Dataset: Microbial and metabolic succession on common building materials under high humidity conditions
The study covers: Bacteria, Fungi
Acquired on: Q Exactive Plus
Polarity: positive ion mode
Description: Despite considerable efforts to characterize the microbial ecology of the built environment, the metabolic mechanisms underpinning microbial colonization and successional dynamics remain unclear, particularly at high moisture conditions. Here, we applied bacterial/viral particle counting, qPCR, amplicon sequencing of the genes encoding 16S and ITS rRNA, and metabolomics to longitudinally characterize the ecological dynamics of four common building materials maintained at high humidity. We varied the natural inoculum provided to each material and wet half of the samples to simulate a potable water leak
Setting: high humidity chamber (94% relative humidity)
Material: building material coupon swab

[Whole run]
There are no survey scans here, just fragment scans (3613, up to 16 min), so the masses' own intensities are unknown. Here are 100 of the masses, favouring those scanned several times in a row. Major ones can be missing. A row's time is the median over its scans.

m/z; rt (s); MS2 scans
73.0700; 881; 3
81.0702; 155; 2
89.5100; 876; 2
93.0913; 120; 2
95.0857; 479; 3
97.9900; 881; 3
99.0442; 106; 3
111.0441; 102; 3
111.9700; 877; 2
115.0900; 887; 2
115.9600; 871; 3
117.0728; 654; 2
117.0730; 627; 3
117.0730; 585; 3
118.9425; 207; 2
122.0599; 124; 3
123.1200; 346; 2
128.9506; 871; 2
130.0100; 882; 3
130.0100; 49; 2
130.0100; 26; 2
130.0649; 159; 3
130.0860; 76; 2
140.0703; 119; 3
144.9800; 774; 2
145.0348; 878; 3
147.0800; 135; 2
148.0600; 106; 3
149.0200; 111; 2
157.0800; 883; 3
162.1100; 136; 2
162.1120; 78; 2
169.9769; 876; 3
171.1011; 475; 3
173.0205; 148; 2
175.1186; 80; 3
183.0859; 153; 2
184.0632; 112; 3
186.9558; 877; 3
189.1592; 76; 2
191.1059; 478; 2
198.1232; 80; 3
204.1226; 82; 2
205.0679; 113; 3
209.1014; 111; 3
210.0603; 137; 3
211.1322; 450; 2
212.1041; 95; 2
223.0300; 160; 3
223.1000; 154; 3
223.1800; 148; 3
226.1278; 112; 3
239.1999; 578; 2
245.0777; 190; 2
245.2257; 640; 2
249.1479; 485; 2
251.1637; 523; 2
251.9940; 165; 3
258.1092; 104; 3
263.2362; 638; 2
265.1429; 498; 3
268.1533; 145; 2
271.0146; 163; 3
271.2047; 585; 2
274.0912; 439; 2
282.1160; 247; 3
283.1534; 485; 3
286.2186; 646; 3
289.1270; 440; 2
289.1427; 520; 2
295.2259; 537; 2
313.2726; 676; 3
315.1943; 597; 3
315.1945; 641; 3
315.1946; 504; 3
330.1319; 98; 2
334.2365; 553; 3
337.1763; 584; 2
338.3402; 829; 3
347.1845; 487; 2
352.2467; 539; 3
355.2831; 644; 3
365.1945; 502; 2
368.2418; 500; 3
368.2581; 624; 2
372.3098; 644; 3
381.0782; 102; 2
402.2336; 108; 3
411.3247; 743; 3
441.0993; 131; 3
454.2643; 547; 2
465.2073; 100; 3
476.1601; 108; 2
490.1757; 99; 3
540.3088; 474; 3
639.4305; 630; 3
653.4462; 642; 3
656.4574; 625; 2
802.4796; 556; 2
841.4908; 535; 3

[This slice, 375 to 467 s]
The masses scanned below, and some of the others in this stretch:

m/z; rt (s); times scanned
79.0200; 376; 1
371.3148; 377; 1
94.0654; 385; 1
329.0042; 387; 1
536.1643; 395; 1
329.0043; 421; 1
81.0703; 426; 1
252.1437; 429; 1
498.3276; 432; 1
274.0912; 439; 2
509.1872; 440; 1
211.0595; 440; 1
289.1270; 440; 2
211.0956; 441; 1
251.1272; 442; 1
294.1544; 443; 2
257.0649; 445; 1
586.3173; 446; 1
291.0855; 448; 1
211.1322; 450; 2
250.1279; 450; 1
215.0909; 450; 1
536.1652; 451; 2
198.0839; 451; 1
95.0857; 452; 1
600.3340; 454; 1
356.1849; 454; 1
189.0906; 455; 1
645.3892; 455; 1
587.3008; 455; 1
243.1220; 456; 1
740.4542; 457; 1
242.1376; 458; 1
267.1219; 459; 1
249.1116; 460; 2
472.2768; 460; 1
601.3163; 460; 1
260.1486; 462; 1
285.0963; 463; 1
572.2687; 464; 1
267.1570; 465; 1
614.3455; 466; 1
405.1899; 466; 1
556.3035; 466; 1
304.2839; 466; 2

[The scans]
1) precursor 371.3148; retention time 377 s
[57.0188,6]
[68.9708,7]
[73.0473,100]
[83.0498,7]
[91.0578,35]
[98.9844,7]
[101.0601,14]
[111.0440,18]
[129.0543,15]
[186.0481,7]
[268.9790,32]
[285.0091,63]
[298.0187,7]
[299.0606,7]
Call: Reads as siloxane background ion. Confidence 0.95.

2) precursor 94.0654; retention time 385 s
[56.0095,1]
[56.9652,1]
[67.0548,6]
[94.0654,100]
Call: Tentative composition C6H8N+. This scan alone may not settle the call. Confidence 0.87.
Peak assignments: 67.0548 C5H7+ (HCN lost); 94.0654 C6H8N+ precursor

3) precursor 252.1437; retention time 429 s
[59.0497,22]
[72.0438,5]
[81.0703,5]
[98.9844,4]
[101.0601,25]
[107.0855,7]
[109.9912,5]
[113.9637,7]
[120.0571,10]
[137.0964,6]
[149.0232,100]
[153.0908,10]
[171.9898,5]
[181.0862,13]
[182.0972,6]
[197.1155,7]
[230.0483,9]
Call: Tentative composition C10H22NO6+. This ion alone may not settle the call. Much of the strong signal is not assigned to this ion.

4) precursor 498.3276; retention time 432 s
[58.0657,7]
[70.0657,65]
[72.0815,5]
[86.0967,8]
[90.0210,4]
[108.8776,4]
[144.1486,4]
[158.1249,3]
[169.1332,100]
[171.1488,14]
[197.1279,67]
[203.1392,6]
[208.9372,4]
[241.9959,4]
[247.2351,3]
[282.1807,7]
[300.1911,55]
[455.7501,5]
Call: Likely formula C24H43N5O6 ([M+H]+, ion C24H44N5O6+). Confidence 0.96. Class: Polypeptides.
Peak assignments: 58.0657 C3H8N+; 70.0657 C4H8N+; 72.0815 C4H10N+; 86.0967 C5H12N+; 169.1332 C9H17N2O+; 171.1488 C9H19N2O+; 197.1279 C10H17N2O2+; 203.1392 C9H19N2O3+; 282.1807 C14H24N3O3+; 300.1911 C14H26N3O4+

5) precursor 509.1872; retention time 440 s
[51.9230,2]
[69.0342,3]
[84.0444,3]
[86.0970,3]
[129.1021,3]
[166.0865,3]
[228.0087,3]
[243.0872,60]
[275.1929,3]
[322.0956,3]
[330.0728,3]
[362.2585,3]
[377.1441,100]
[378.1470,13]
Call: Likely formula C22H28N4O10 ([M+H]+, ion C22H29N4O10+). Confidence 0.92. Class: Pteridines and derivatives.
Ranked candidates for C22H28N4O10 [M+H]+: Lampteroflavin, Cc1cc2nc3c(=O)[nH]c(=O)nc-3n(CC(O)C(O)C(O)COC3OC(CO)C(O)C3O)c2cc1C 0.19; Cc1cc2nc3c(=O)n(C4OC(CO)C(O)C4O)c(=O)nc-3n(CC(O)C(O)C(O)CO)c2cc1C (in silico) 0.15; not listed 0.66

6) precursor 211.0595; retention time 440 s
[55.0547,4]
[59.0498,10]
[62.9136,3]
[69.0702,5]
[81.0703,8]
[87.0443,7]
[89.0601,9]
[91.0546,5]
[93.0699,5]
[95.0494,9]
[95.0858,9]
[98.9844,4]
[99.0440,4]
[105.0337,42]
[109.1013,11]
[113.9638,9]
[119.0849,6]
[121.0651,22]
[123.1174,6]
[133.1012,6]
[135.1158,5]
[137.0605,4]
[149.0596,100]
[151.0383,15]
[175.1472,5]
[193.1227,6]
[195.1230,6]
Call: Ion formula C10H11O5+; adduct and structure open. Confidence 0.99.
Peak assignments: 55.0547 C4H7+; 59.0498 C3H7O+; 81.0703 C6H9+; 87.0443 C4H7O2+; 91.0546 C7H7+; 93.0699 C7H9+; 95.0494 C6H7O+; 95.0858 C7H11+; 99.0440 C5H7O2+; 105.0337 C7H5O+; 121.0651 C8H9O+ (C2H2O4 lost); 149.0596 C9H9O2+ (CH2O3 lost); 151.0383 C8H7O3+ (C2H4O2 lost)

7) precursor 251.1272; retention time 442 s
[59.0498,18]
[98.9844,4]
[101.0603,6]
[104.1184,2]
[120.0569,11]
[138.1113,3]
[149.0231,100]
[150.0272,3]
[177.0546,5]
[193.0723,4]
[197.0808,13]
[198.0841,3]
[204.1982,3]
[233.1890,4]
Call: Likely formula C14H18O4 ([M+H]+, ion C14H19O4+). Confidence 0.98. Class: Benzene and substituted derivatives.
Ranked candidates for C14H18O4 [M+H]+: Dipropyl phthalate, CCCOC(=O)c1ccccc1C(=O)OCCC 0.14; 2-O-butyl 1-O-ethyl benzene-1,2-dicarboxylate, CCCCOC(=O)c1ccccc1C(=O)OCC 0.07; Diisopropyl phthalate, CC(C)OC(=O)c1ccccc1C(=O)OC(C)C 0.04; not listed 0.75
Peak assignments: 59.0498 C3H7O+; 101.0603 C5H9O2+; 120.0569 C8H8O+•; 149.0231 C8H5O3+; 177.0546 C10H9O3+ (C4H10O lost); 197.0808 C10H13O4+ (C4H6 lost)

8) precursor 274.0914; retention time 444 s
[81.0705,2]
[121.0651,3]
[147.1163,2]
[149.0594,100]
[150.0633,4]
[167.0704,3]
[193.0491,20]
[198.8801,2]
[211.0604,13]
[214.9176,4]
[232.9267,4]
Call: Likely formula C11H12O7 ([M+NH4]+, ion C11H16NO7+). Confidence 0.90.
Peak assignments: 149.0594 C9H9O2+; 193.0491 C10H9O4+; 211.0604 C10H11O5+ (CH5NO2 lost)

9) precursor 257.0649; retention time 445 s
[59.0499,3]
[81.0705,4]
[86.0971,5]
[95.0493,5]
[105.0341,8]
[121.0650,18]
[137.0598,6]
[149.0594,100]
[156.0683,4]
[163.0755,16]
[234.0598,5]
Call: Tentative composition C11H13O7+. Confidence 0.79.
Peak assignments: 95.0493 C6H7O+; 105.0341 C7H5O+; 121.0650 C8H9O+; 137.0598 C8H9O2+; 149.0594 C9H9O2+

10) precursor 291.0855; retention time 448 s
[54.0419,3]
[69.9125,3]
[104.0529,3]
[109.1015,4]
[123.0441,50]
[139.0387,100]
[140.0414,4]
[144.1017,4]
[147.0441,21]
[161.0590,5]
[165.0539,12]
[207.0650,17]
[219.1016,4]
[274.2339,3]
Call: Putatively epicatechin (C15H14O6, [M+H]+): Oc1cc(O)c2c(c1)OC(c1ccc(O)c(O)c1)C(O)C2 Could also be 3`,4,4`,5,7-Pentahydroxyflavan (Oc1cc(O)c2c(c1)OC(c1ccc(O)c(O)c1)CC2O). Belongs to Phenylpropanoids and polyketides / Flavonoids.
Peak assignments: 123.0441 C7H7O2+; 139.0387 C7H7O3+; 147.0441 C9H7O2+; 161.0590 C10H9O2+; 165.0539 C9H9O3+; 207.0650 C11H11O4+ (C4H4O2 lost)

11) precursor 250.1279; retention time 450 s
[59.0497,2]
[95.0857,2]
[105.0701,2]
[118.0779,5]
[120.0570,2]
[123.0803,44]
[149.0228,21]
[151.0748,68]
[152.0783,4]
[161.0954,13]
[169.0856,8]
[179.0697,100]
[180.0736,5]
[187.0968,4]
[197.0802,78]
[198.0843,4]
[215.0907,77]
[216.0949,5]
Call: Likely formula C10H16O6 ([M+NH4]+, ion C10H20NO6+). Confidence 0.99.
Peak assignments: 123.0803 C8H11O+; 151.0748 C9H11O2+; 169.0856 C9H13O3+; 179.0697 C10H11O3+; 187.0968 C9H15O4+ (CH5NO2 lost); 197.0802 C10H13O4+ (2 H2O + NH3 lost); 215.0907 C10H15O5+ (H2O + NH3 lost)

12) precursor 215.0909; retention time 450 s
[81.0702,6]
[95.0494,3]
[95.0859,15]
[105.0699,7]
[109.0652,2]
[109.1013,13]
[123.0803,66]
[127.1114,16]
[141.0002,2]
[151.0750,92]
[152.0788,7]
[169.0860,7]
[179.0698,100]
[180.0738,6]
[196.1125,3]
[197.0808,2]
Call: Elutes with scan 11, and together they fit one molecule, C10H16O6, as [M+NH4]+ there and [M+H-H2O]+ here. That would make the ion C10H15O5+.
Peak assignments: 81.0702 C6H9+; 95.0859 C7H11+; 105.0699 C8H9+; 109.1013 C8H13+; 123.0803 C8H11O+ (C2H4O4 lost); 127.1114 C8H15O+ (C2O4 lost); 151.0750 C9H11O2+ (CH2O2 + H2O lost); 169.0860 C9H13O3+ (CH2O2 lost); 179.0698 C10H11O3+ (2 H2O lost)

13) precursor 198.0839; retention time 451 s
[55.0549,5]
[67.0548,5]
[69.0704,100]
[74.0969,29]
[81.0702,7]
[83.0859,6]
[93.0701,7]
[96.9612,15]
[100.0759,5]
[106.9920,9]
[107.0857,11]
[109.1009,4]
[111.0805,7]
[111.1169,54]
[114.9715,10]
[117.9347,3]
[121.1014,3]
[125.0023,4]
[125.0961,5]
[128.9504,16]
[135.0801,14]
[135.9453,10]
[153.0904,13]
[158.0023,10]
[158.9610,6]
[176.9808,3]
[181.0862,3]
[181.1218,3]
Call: Fragments with one fitting formula: 125.0961 C8H13O+, 100.0759 C5H10NO+, 74.0969 C4H12N+. No confident formula. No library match.

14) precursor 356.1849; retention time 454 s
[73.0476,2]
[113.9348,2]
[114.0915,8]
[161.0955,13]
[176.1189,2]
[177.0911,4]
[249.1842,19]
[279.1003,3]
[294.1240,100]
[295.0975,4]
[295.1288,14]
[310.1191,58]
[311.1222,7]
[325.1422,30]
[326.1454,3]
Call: Neutral formula C21H25NO4 ([M+H]+); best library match Glaucine, SMILES COc1cc2c(cc1OC)-c1c(OC)c(OC)cc3c1C(C2)N(C)CC3.
Peak assignments: 294.1240 C19H18O3+•; 310.1191 C19H18O4+•; 325.1422 C20H21O4+ (CH5N lost)

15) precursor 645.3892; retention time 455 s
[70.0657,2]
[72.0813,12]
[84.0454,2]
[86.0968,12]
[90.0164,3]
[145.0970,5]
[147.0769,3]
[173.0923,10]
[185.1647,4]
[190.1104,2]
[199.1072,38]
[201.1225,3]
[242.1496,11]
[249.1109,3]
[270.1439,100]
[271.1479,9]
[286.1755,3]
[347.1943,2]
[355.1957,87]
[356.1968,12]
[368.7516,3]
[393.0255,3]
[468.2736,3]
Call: Fragments with one fitting formula: 173.0923 C7H13N2O3+, 86.0968 C5H12N+, 72.0813 C4H10N+. No confident formula. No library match.

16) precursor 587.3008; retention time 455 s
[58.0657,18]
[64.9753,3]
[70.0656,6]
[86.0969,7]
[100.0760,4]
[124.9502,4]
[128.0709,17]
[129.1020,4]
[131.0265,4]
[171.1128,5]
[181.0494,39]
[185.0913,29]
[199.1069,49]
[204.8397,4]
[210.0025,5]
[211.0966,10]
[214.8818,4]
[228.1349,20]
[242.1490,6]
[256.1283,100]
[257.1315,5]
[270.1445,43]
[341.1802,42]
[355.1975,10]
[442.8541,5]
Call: Fragments with one fitting formula: 128.0709 C6H10NO2+, 86.0969 C5H12N+, 70.0656 C4H8N+, 58.0657 C3H8N+. No confident formula. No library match.

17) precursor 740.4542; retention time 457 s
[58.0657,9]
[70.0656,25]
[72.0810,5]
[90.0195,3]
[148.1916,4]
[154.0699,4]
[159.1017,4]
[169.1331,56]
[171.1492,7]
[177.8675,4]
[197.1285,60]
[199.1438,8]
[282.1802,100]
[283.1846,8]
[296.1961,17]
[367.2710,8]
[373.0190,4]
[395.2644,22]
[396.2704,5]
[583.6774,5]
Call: Fragments with one fitting formula: 70.0656 C4H8N+, 58.0657 C3H8N+. Often a marker: 70.0656 (proline immonium); isomers are possible. No confident formula. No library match.

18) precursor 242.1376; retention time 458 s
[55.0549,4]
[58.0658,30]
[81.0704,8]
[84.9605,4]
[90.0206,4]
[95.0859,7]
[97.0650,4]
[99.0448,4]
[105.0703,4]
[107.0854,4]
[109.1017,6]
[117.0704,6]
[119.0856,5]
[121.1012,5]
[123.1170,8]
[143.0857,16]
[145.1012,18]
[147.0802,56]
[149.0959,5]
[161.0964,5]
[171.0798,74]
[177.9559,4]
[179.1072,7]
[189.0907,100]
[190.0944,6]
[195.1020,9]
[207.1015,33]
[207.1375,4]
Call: Ion formula C12H20NO4+; adduct and structure open. Confidence 1.00.
Peak assignments: 81.0704 C6H9+; 95.0859 C7H11+; 97.0650 C6H9O+; 107.0854 C8H11+; 109.1017 C8H13+; 117.0704 C9H9+; 119.0856 C9H11+; 121.1012 C9H13+; 123.1170 C9H15+; 143.0857 C11H11+; 145.1012 C11H13+; 147.0802 C10H11O+; 149.0959 C10H13O+ (C2H7NO3 lost); 161.0964 C11H13O+; 171.0798 C12H11O+; 179.1072 C11H15O2+ (CH5NO2 lost); 189.0907 C12H13O2+ (2 H2O + NH3 lost); 195.1020 C11H15O3+ (CH5NO lost); 207.1015 C12H15O3+ (H2O + NH3 lost)

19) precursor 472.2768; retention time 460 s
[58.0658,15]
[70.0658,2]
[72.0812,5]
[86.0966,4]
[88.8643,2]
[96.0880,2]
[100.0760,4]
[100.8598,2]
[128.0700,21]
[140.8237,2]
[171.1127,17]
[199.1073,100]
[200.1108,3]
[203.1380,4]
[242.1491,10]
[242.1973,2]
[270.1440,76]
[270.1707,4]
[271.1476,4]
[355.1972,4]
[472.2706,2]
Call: Fragments with one fitting formula: 72.0812 C4H10N+, 58.0658 C3H8N+. No confident formula. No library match.

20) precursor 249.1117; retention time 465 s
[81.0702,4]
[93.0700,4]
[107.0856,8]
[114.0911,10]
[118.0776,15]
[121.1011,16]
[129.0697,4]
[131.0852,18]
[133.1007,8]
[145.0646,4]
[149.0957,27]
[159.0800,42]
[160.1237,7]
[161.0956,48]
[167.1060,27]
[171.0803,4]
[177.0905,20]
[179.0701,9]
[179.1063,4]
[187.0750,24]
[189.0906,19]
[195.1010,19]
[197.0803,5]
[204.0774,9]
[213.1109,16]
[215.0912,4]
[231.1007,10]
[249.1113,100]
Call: Ion formula C14H17O4+; adduct and structure open. Confidence 0.98.
Peak assignments: 81.0702 C6H9+; 93.0700 C7H9+; 107.0856 C8H11+; 118.0776 C9H10+•; 121.1011 C9H13+; 129.0697 C10H9+; 131.0852 C10H11+; 133.1007 C10H13+; 145.0646 C10H9O+; 149.0957 C10H13O+; 159.0800 C11H11O+ (C3H6O3 lost); 161.0956 C11H13O+ (C3H4O3 lost); 167.1060 C10H15O2+ (C4H2O2 lost); 171.0803 C12H11O+ (C2H6O3 lost); 177.0905 C11H13O2+ (C3H4O2 lost); 179.0701 C10H11O3+ (C4H6O lost); 179.1063 C11H15O2+ (C3H2O2 lost); 187.0750 C12H11O2+ (C2H6O2 lost); 189.0906 C12H13O2+ (C2H4O2 lost); 195.1010 C11H15O3+ (C3H2O lost); 197.0803 C10H13O4+ (C4H4 lost); 204.0774 C12H12O3+•; 231.1007 C14H15O3+ (H2O lost); 249.1113 C14H17O4+ precursor

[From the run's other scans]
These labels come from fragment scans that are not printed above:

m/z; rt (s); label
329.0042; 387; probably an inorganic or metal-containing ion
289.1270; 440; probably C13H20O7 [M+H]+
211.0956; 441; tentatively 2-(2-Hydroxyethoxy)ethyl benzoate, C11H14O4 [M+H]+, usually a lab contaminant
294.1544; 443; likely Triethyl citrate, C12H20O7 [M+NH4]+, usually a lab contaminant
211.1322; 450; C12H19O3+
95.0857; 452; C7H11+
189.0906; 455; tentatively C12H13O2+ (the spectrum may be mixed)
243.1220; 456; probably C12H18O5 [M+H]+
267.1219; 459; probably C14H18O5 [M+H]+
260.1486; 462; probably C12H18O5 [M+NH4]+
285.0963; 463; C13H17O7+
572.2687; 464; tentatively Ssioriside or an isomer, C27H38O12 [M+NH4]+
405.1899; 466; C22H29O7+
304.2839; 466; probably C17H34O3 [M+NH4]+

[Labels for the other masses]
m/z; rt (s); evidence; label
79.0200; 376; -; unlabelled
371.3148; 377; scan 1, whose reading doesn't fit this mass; unlabelled
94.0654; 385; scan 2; tentatively C6H8N+
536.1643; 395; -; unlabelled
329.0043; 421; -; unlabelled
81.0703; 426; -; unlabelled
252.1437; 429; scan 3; tentatively C10H22NO6+ (the spectrum may be mixed)
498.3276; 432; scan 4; probably C24H43N5O6 [M+H]+
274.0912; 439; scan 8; probably C11H12O7 [M+NH4]+
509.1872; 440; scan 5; probably C22H28N4O10 [M+H]+
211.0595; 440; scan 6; C10H11O5+
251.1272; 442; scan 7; probably C14H18O4 [M+H]+
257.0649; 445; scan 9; tentatively C11H13O7+
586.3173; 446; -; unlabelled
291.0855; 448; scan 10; putatively epicatechin or an isomer, C15H14O6 [M+H]+
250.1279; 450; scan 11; probably C10H16O6 [M+NH4]+
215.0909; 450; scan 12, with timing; probably [M+H-H2O]+ of the molecule that gives 250.1279 (C10H16O6)
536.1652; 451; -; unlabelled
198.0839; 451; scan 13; unlabelled
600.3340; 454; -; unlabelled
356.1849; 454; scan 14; putatively Glaucine, C21H25NO4 [M+H]+
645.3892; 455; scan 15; unlabelled
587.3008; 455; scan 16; unlabelled
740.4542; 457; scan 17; unlabelled
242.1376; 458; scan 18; C12H20NO4+
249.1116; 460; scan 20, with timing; probably [M+H-H2O]+ of the molecule that gives 267.1219 (C14H18O5)
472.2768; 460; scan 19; unlabelled
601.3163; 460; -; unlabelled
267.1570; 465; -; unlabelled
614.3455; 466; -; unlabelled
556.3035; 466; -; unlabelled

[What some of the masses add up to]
- At 450 s, 2 masses probably come from one molecule, C10H16O6: 250.1279 [M+NH4]+ and 215.0909 [M+H-H2O]+.
- At 459 s, 2 masses probably come from one molecule, C14H18O5: 267.1219 [M+H]+ and 249.1116 [M+H-H2O]+.